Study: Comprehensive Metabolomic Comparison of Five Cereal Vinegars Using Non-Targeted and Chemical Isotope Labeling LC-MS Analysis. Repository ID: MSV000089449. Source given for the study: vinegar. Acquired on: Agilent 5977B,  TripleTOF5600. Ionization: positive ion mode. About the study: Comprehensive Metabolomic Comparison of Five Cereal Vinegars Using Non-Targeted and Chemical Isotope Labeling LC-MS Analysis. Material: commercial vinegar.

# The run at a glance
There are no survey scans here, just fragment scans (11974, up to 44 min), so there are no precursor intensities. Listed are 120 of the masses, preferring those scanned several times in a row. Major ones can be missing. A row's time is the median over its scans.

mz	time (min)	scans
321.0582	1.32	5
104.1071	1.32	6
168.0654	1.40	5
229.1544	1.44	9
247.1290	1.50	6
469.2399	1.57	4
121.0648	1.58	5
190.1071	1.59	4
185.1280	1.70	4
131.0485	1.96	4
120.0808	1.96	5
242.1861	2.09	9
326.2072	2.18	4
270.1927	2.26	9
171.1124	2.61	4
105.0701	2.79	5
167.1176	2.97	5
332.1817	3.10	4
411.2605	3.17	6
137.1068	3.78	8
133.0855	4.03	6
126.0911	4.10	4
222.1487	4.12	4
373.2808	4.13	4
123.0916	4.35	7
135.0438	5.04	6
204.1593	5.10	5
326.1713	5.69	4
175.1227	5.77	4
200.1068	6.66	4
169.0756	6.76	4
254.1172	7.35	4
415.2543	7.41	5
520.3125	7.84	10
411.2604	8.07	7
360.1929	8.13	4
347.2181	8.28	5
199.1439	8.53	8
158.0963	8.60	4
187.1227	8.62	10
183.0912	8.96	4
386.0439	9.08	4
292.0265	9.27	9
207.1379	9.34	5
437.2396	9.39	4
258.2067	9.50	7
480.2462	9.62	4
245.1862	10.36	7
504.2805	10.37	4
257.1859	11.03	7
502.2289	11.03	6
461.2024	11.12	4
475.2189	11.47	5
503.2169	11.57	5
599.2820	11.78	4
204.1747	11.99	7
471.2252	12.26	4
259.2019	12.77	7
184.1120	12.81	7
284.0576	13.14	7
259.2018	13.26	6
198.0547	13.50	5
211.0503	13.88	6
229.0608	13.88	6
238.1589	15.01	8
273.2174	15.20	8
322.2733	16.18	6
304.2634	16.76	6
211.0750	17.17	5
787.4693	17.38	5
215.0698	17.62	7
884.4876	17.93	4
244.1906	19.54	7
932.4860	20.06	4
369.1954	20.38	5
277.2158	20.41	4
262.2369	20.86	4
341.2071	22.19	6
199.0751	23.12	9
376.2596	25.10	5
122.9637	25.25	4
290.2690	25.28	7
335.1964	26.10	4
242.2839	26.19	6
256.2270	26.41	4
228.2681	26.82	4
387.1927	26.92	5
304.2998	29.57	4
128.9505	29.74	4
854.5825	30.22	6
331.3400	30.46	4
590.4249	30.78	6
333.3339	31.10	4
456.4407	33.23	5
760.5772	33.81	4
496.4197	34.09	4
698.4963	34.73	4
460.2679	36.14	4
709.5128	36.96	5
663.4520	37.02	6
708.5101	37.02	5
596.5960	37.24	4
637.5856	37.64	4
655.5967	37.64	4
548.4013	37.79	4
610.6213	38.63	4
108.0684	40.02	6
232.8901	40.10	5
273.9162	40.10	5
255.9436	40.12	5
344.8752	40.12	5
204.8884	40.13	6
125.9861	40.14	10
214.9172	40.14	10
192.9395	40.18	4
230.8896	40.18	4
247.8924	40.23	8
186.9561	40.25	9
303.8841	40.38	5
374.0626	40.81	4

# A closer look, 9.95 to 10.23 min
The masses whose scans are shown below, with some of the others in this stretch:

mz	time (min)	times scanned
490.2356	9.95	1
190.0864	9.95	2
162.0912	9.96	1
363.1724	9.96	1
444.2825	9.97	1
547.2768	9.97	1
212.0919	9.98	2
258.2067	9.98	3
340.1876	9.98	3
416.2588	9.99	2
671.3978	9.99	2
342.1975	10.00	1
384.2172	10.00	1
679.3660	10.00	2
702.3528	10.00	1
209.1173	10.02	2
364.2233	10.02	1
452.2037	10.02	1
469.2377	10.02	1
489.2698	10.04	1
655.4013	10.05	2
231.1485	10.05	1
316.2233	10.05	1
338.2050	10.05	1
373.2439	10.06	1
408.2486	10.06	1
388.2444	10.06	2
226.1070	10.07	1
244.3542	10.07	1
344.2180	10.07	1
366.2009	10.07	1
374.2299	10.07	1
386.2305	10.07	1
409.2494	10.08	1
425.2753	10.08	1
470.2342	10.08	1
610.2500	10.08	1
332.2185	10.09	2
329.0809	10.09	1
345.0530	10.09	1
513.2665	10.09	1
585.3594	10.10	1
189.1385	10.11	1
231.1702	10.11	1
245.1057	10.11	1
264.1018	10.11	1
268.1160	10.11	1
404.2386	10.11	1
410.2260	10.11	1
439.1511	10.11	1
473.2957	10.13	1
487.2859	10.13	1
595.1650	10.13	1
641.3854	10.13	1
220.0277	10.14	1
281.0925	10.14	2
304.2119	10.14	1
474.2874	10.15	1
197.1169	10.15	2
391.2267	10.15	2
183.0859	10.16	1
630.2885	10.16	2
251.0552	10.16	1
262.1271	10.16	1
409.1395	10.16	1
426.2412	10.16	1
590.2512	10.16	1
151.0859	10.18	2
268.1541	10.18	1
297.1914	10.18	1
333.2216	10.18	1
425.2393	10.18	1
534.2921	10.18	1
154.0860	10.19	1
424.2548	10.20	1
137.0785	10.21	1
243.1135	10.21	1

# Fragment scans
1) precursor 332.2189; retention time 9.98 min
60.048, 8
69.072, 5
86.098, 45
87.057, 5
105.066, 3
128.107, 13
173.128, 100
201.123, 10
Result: Likely formula C15H29N3O5 ([M+H]+, ion C15H30N3O5+). Estimated probability 1.00. Class: Carboxylic acids and derivatives.
Fragment ions: 201.123: C9H17N2O3+ (loss of C6H13NO2) | 173.128: C8H17N2O2+ (loss of C7H13NO3) | 128.107: C7H14NO+ | 86.098: C5H12N+
Structure candidates for C15H29N3O5 [M+H]+, most likely first: Ser-Ile-Ile, CCC(C)C(NC(=O)C(NC(=O)C(N)CO)C(C)CC)C(=O)O (0.16) | Ser-Ile-Leu, CCC(C)C(NC(=O)C(N)CO)C(=O)NC(CC(C)C)C(=O)O (0.10) | Ser-Leu-Leu, CC(C)CC(NC(=O)C(CC(C)C)NC(=O)C(N)CO)C(=O)O (0.04) | Ser-Leu-Ile, CCC(C)C(NC(=O)C(CC(C)C)NC(=O)C(N)CO)C(=O)O (0.04) | other (0.66)

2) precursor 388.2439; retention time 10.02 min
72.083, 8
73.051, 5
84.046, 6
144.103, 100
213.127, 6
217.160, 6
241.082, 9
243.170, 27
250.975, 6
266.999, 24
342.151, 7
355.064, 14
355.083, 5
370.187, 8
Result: Likely formula C18H33N3O6 ([M+H]+, ion C18H34N3O6+). This scan alone may not settle the call. Estimated probability 0.93.
Fragment ions: 243.170: C12H23N2O3+ (loss of C6H11NO3) | 217.160: C15H21O+ | 144.103: C7H14NO2+

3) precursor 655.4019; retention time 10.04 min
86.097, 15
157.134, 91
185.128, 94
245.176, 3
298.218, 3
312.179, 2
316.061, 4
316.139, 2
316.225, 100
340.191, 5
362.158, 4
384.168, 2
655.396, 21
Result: By mass alone: 157.134 C8H17N2O+, 86.097 C5H12N+. Formula: undetermined. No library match.

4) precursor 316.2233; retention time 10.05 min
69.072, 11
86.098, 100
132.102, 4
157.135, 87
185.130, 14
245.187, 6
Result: Likely formula C15H29N3O4 ([M+H]+, ion C15H30N3O4+). Much of the strong signal is not assigned to this ion.

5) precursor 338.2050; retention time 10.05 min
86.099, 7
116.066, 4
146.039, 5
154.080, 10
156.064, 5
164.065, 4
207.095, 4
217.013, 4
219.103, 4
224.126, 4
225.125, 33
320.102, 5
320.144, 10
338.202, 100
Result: Formula: undetermined. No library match.

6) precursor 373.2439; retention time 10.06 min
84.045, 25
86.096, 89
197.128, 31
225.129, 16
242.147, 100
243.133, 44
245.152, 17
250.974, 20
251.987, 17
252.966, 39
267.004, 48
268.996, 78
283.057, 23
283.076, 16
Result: Tentative composition C17H33N4O5+. Much of the strong signal is not assigned to this ion.

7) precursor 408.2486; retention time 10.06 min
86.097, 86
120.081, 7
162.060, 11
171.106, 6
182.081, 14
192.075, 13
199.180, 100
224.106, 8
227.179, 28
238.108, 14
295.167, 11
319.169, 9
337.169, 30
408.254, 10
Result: [M+H]+ of C21H33N3O5; a weak lead is Ile-Ile-Tyr, CCC(C)C(N)C(=O)NC(C(=O)NC(Cc1ccc(O)cc1)C(=O)O)C(C)CC or something close to it. Estimated probability 0.52.
Fragment ions: 408.254: C21H34N3O5+ precursor | 295.167: C15H23N2O4+ (loss of C6H11NO) | 238.108: C12H16NO4+ (loss of C9H18N2O) | 227.179: C17H23+ (loss of C4H11N3O5) | 199.180: C11H23N2O+ | 182.081: C9H12NO3+ | 120.081: C8H10N+ | 86.097: C5H12N+
Structure candidates for C21H33N3O5 [M+H]+, most likely first: Ile-Ile-Tyr, CCC(C)C(N)C(=O)NC(C(=O)NC(Cc1ccc(O)cc1)C(=O)O)C(C)CC (0.07) | Ile-Leu-Tyr, CCC(C)C(N)C(=O)NC(CC(C)C)C(=O)NC(Cc1ccc(O)cc1)C(=O)O (0.07) | Leu-Leu-Tyr, CC(C)CC(N)C(=O)NC(CC(C)C)C(=O)NC(Cc1ccc(O)cc1)C(=O)O (0.06) | Leu-Ile-Tyr, CCC(C)C(NC(=O)C(N)CC(C)C)C(=O)NC(Cc1ccc(O)cc1)C(=O)O (0.06) | other (0.74)

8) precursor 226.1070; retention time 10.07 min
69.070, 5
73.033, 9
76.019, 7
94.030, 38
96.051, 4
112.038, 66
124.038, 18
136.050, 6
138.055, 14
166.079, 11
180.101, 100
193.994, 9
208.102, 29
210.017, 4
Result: Tentative composition C11H16NO4+. This spectrum alone may not be enough to confirm it.

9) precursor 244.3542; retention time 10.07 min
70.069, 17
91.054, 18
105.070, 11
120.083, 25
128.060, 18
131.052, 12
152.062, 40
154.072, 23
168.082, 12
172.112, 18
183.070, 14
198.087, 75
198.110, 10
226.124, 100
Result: Formula: undetermined. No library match.

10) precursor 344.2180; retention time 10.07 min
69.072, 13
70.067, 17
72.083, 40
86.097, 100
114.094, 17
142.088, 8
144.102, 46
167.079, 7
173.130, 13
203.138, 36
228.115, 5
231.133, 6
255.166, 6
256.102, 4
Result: Likely formula C16H29N3O5 ([M+H]+, ion C16H30N3O5+). Estimated probability 0.97.
Fragment ions: 231.133: C10H19N2O4+ (loss of C6H11NO) | 203.138: C9H19N2O3+ (loss of C7H11NO2) | 173.130: C8H17N2O2+ (loss of C8H13NO3) | 144.102: C7H14NO2+ | 86.097: C5H12N+

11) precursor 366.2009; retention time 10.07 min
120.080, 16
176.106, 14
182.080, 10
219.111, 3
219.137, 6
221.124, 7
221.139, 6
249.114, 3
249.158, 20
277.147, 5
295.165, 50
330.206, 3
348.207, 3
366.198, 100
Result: Likely formula C16H29N3O5 ([M+Na]+, ion C16H29N3NaO5+). This ion alone may not settle the call. Estimated probability 0.87.
Fragment ions: 366.198: C16H29N3NaO5+ precursor | 249.158: C12H22N2NaO2+ (loss of C4H7NO3) | 249.114: C14H17O4+ | 221.139: C10H21O5+ (loss of C6H8N3Na) | 219.111: C10H16N2NaO2+ (loss of C6H13NO3) | 182.080: C7H13NNaO3+ (loss of C9H16N2O2) | 176.106: C11H14NO+ | 120.080: C8H10N+

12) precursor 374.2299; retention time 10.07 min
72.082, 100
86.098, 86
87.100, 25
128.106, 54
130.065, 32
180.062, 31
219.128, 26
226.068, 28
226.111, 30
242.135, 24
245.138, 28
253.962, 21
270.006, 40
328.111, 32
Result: By mass alone: 130.065 C9H8N+. Commonly read as 130.065 (indole methylene), though other structures fit. Formula: undetermined. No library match.

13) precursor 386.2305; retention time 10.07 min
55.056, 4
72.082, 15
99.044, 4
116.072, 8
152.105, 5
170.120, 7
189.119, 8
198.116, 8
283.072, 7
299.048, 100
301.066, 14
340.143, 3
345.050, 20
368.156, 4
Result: By mass alone: 116.072 C5H10NO2+, 72.082 C4H10N+. Formula: undetermined. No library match.

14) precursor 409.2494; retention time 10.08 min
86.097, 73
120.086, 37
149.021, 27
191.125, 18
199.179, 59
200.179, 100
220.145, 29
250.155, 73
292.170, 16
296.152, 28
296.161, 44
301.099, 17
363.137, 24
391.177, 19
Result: Tentative composition C21H34N3O5+. The selected precursor is its M+1 isotope peak. Estimated probability 0.61.

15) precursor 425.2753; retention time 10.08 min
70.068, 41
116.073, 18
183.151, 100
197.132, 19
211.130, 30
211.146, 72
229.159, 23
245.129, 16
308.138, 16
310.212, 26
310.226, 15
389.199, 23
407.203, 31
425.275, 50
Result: Tentative composition C21H37N4O5+.

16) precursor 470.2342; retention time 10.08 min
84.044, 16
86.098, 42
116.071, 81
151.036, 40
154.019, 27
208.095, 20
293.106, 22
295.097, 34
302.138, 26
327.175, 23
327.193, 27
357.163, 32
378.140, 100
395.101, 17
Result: Tentative composition C21H33N4O8+. The selected precursor is its M+1 isotope peak. Estimated probability 0.62.

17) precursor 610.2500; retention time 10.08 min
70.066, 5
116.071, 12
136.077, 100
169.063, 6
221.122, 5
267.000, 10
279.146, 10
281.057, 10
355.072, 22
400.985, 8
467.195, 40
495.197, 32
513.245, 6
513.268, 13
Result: By mass alone: 136.077 C8H10NO+, 116.071 C5H10NO2+, 70.066 C4H8N+. Commonly read as 136.077 (tyrosine immonium), though other structures fit. Formula: undetermined. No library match.

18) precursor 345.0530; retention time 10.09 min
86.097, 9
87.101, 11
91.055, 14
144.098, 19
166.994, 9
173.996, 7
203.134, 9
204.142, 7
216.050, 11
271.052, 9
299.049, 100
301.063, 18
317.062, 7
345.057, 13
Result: Mass differences fit CO2 to 301.063, CH2O2 to 299.049. By mass alone: 91.055 C7H7+, 86.097 C5H12N+. Formula: undetermined. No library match.

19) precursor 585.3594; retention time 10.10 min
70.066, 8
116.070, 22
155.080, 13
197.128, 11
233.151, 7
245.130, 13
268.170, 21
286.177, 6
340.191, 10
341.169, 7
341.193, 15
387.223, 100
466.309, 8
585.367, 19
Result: By mass alone: 116.070 C5H10NO2+, 70.066 C4H8N+. Formula: undetermined. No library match.

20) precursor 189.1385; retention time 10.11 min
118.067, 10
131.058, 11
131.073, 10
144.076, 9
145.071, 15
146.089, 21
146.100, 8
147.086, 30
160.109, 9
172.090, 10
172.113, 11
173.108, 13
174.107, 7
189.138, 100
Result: Likely formula C12H16N2 ([M+H]+, ion C12H17N2+).

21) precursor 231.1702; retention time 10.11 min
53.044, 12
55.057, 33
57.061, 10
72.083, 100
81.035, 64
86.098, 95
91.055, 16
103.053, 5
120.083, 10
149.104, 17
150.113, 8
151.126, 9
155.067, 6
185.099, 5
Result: Likely formula C11H22N2O3 ([M+H]+, ion C11H23N2O3+). Much of the strong signal is not assigned to this ion.

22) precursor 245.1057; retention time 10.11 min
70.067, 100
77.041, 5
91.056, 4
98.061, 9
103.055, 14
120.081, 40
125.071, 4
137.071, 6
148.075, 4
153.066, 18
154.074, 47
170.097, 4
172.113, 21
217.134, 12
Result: By mass alone: 172.113 C12H14N+, 120.081 C8H10N+, 103.055 C8H7+, 98.061 C5H8NO+. Commonly read as 120.081 (phenylalanine immonium), though other structures fit. Formula: undetermined. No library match.

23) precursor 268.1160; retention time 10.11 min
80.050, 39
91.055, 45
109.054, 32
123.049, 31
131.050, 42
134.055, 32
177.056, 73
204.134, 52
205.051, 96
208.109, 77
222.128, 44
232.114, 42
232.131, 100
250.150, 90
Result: By mass alone: 91.055 C7H7+, 80.050 C5H6N+. Commonly read as 91.055 (benzyl or tropylium), though other structures fit. Formula: undetermined. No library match.

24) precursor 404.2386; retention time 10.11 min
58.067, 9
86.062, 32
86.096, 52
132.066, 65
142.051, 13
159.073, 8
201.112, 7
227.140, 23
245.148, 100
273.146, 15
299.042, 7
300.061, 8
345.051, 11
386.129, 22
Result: Tentative composition C18H34N3O7+. Estimated probability 0.66.
Fragment ions: 273.146: C12H21N2O5+ (loss of C6H13NO2) | 245.148: C11H21N2O4+ (loss of C7H13NO3) | 227.140: C11H19N2O3+ (loss of C7H15NO4) | 201.112: C10H17O4+ | 142.051: C6H8NO3+ | 132.066: C5H10NO3+ | 86.096: C5H12N+
Structure candidates for C18H33N3O7 [M+H]+, most likely first: CCCCC(NC(=O)C(CC(C)C)NC(=O)C(N)CC(C)(O)C(=O)O)C(=O)O (in silico) (0.05) | CCC(C)C(NC(=O)C(CO)NC(=O)C(C)O)C(=O)NC(CC(C)C)C(=O)O (in silico) (0.05) | other (0.90)

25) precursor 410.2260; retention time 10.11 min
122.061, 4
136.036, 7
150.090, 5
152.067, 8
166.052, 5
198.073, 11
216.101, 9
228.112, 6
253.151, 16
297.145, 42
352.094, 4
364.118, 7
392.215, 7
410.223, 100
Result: Mass differences fit H2O to 392.215. By mass alone: 122.061 C7H8NO+. Formula: undetermined. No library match.

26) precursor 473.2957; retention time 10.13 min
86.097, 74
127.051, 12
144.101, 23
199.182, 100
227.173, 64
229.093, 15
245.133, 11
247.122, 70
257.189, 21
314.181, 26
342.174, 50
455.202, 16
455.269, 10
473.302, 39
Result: By mass alone: 86.097 C5H12N+. Commonly read as 86.097 (leucine or isoleucine immonium), though other structures fit. Formula: undetermined. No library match.

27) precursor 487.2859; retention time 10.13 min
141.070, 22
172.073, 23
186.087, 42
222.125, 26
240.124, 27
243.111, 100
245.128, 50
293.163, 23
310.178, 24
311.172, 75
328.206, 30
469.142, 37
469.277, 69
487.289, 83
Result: Mass differences fit H2O to 469.277. By mass alone: 141.070 C11H9+. Formula: undetermined. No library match.

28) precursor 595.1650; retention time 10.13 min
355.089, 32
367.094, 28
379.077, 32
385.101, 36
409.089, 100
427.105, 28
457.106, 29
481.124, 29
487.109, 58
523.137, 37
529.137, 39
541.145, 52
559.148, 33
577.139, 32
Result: Ion formula C27H31O15+; adduct and structure open.

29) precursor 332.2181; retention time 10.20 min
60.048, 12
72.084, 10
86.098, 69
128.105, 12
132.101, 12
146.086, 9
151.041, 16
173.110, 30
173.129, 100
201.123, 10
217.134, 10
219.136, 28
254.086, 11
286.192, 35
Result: Tentative composition C15H30N3O5+. Estimated probability 0.57.
Fragment ions: 219.136: C12H17N3O+• | 217.134: C13H17N2O+ | 201.123: C9H17N2O3+ (loss of C6H13NO2) | 173.129: C8H17N2O2+ (loss of C7H13NO3) | 86.098: C5H12N+
Structure candidates for C15H29N3O5 [M+H]+, most likely first: Ser-Leu-Leu, CC(C)CC(NC(=O)C(CC(C)C)NC(=O)C(N)CO)C(=O)O (0.13) | Ser-Ile-Ile, CCC(C)C(NC(=O)C(NC(=O)C(N)CO)C(C)CC)C(=O)O (0.07) | Leu-Ser-Ile, CCC(C)C(NC(=O)C(CO)NC(=O)C(N)CC(C)C)C(=O)O (0.06) | Leu-Ser-Leu, CC(C)CC(N)C(=O)NC(CO)C(=O)NC(CC(C)C)C(=O)O (0.05) | Ser-Ile-Leu, CCC(C)C(NC(=O)C(N)CO)C(=O)NC(CC(C)C)C(=O)O (0.05) | other (0.64)

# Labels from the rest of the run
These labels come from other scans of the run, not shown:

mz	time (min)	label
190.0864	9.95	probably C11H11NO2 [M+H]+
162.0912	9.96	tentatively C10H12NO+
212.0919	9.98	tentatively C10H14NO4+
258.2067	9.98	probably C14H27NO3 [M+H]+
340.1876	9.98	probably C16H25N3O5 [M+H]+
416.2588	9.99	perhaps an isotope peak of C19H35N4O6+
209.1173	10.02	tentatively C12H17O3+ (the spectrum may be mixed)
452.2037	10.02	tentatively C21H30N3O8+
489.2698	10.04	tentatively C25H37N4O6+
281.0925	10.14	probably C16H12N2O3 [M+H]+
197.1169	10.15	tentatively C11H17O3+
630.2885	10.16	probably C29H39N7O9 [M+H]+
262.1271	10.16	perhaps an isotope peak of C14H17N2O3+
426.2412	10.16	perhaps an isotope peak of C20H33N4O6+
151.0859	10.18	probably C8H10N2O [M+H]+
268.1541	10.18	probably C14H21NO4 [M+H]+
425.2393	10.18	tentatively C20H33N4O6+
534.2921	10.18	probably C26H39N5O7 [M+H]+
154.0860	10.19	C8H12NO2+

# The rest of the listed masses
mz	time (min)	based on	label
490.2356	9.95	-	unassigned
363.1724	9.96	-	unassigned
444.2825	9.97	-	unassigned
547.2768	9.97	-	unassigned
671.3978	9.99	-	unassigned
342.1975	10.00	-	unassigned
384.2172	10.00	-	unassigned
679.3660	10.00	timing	probably [2M+H]+ of the molecule that gives 340.1876 (C16H25N3O5)
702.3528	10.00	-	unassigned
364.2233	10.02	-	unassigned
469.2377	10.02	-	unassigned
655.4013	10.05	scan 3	unassigned
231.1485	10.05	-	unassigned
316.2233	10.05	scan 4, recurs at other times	probably C15H29N3O4 [M+H]+ (the spectrum may be mixed) (perhaps background, or a peak's tail)
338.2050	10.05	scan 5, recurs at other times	unassigned (perhaps background, or a peak's tail)
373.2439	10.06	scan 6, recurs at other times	tentatively C17H33N4O5+ (the spectrum may be mixed) (perhaps background, or a peak's tail)
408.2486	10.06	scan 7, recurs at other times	tentatively Ile-Ile-Tyr or an isomer, C21H33N3O5 [M+H]+ (perhaps background, or a peak's tail)
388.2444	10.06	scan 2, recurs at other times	probably C18H33N3O6 [M+H]+ (perhaps background, or a peak's tail)
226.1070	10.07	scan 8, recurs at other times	tentatively C11H16NO4+ (perhaps background, or a peak's tail)
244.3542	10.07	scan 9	unassigned
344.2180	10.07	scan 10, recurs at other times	probably C16H29N3O5 [M+H]+ (perhaps background, or a peak's tail)
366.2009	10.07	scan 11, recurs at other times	probably C16H29N3O5 [M+Na]+ (perhaps background, or a peak's tail)
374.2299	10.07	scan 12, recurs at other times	unassigned (perhaps background, or a peak's tail)
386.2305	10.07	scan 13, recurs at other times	unassigned (perhaps background, or a peak's tail)
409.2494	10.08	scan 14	perhaps an isotope peak of C21H34N3O5+
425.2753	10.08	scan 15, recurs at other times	tentatively C21H37N4O5+ (perhaps background, or a peak's tail)
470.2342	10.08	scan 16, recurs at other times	perhaps an isotope peak of C21H33N4O8+ (perhaps background, or a peak's tail)
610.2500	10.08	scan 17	unassigned
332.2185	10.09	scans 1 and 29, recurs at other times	probably C15H29N3O5 [M+H]+ (perhaps background, or a peak's tail)
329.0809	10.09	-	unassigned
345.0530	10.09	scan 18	unassigned
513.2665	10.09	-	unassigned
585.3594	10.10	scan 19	unassigned
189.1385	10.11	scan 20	probably C12H16N2 [M+H]+
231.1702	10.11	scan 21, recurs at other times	probably C11H22N2O3 [M+H]+ (the spectrum may be mixed) (perhaps background, or a peak's tail)
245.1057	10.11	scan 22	unassigned
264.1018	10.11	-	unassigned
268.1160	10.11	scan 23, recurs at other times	unassigned (perhaps background, or a peak's tail)
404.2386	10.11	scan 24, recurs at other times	tentatively C18H34N3O7+ (perhaps background, or a peak's tail)
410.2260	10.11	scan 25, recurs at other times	unassigned (perhaps background, or a peak's tail)
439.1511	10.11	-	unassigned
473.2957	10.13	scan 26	unassigned
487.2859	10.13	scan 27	unassigned
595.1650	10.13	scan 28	probably C27H31O15+
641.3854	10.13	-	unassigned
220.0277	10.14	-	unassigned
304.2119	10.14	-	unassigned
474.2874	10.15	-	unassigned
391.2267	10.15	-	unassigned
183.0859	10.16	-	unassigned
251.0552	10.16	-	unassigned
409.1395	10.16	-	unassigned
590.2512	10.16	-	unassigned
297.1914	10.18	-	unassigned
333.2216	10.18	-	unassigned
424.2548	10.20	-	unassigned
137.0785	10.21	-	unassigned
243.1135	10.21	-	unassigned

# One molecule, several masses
- At 9.98 min, 2 masses probably come from one molecule, C16H25N3O5: 340.1876 [M+H]+ and 679.3660 [2M+H]+.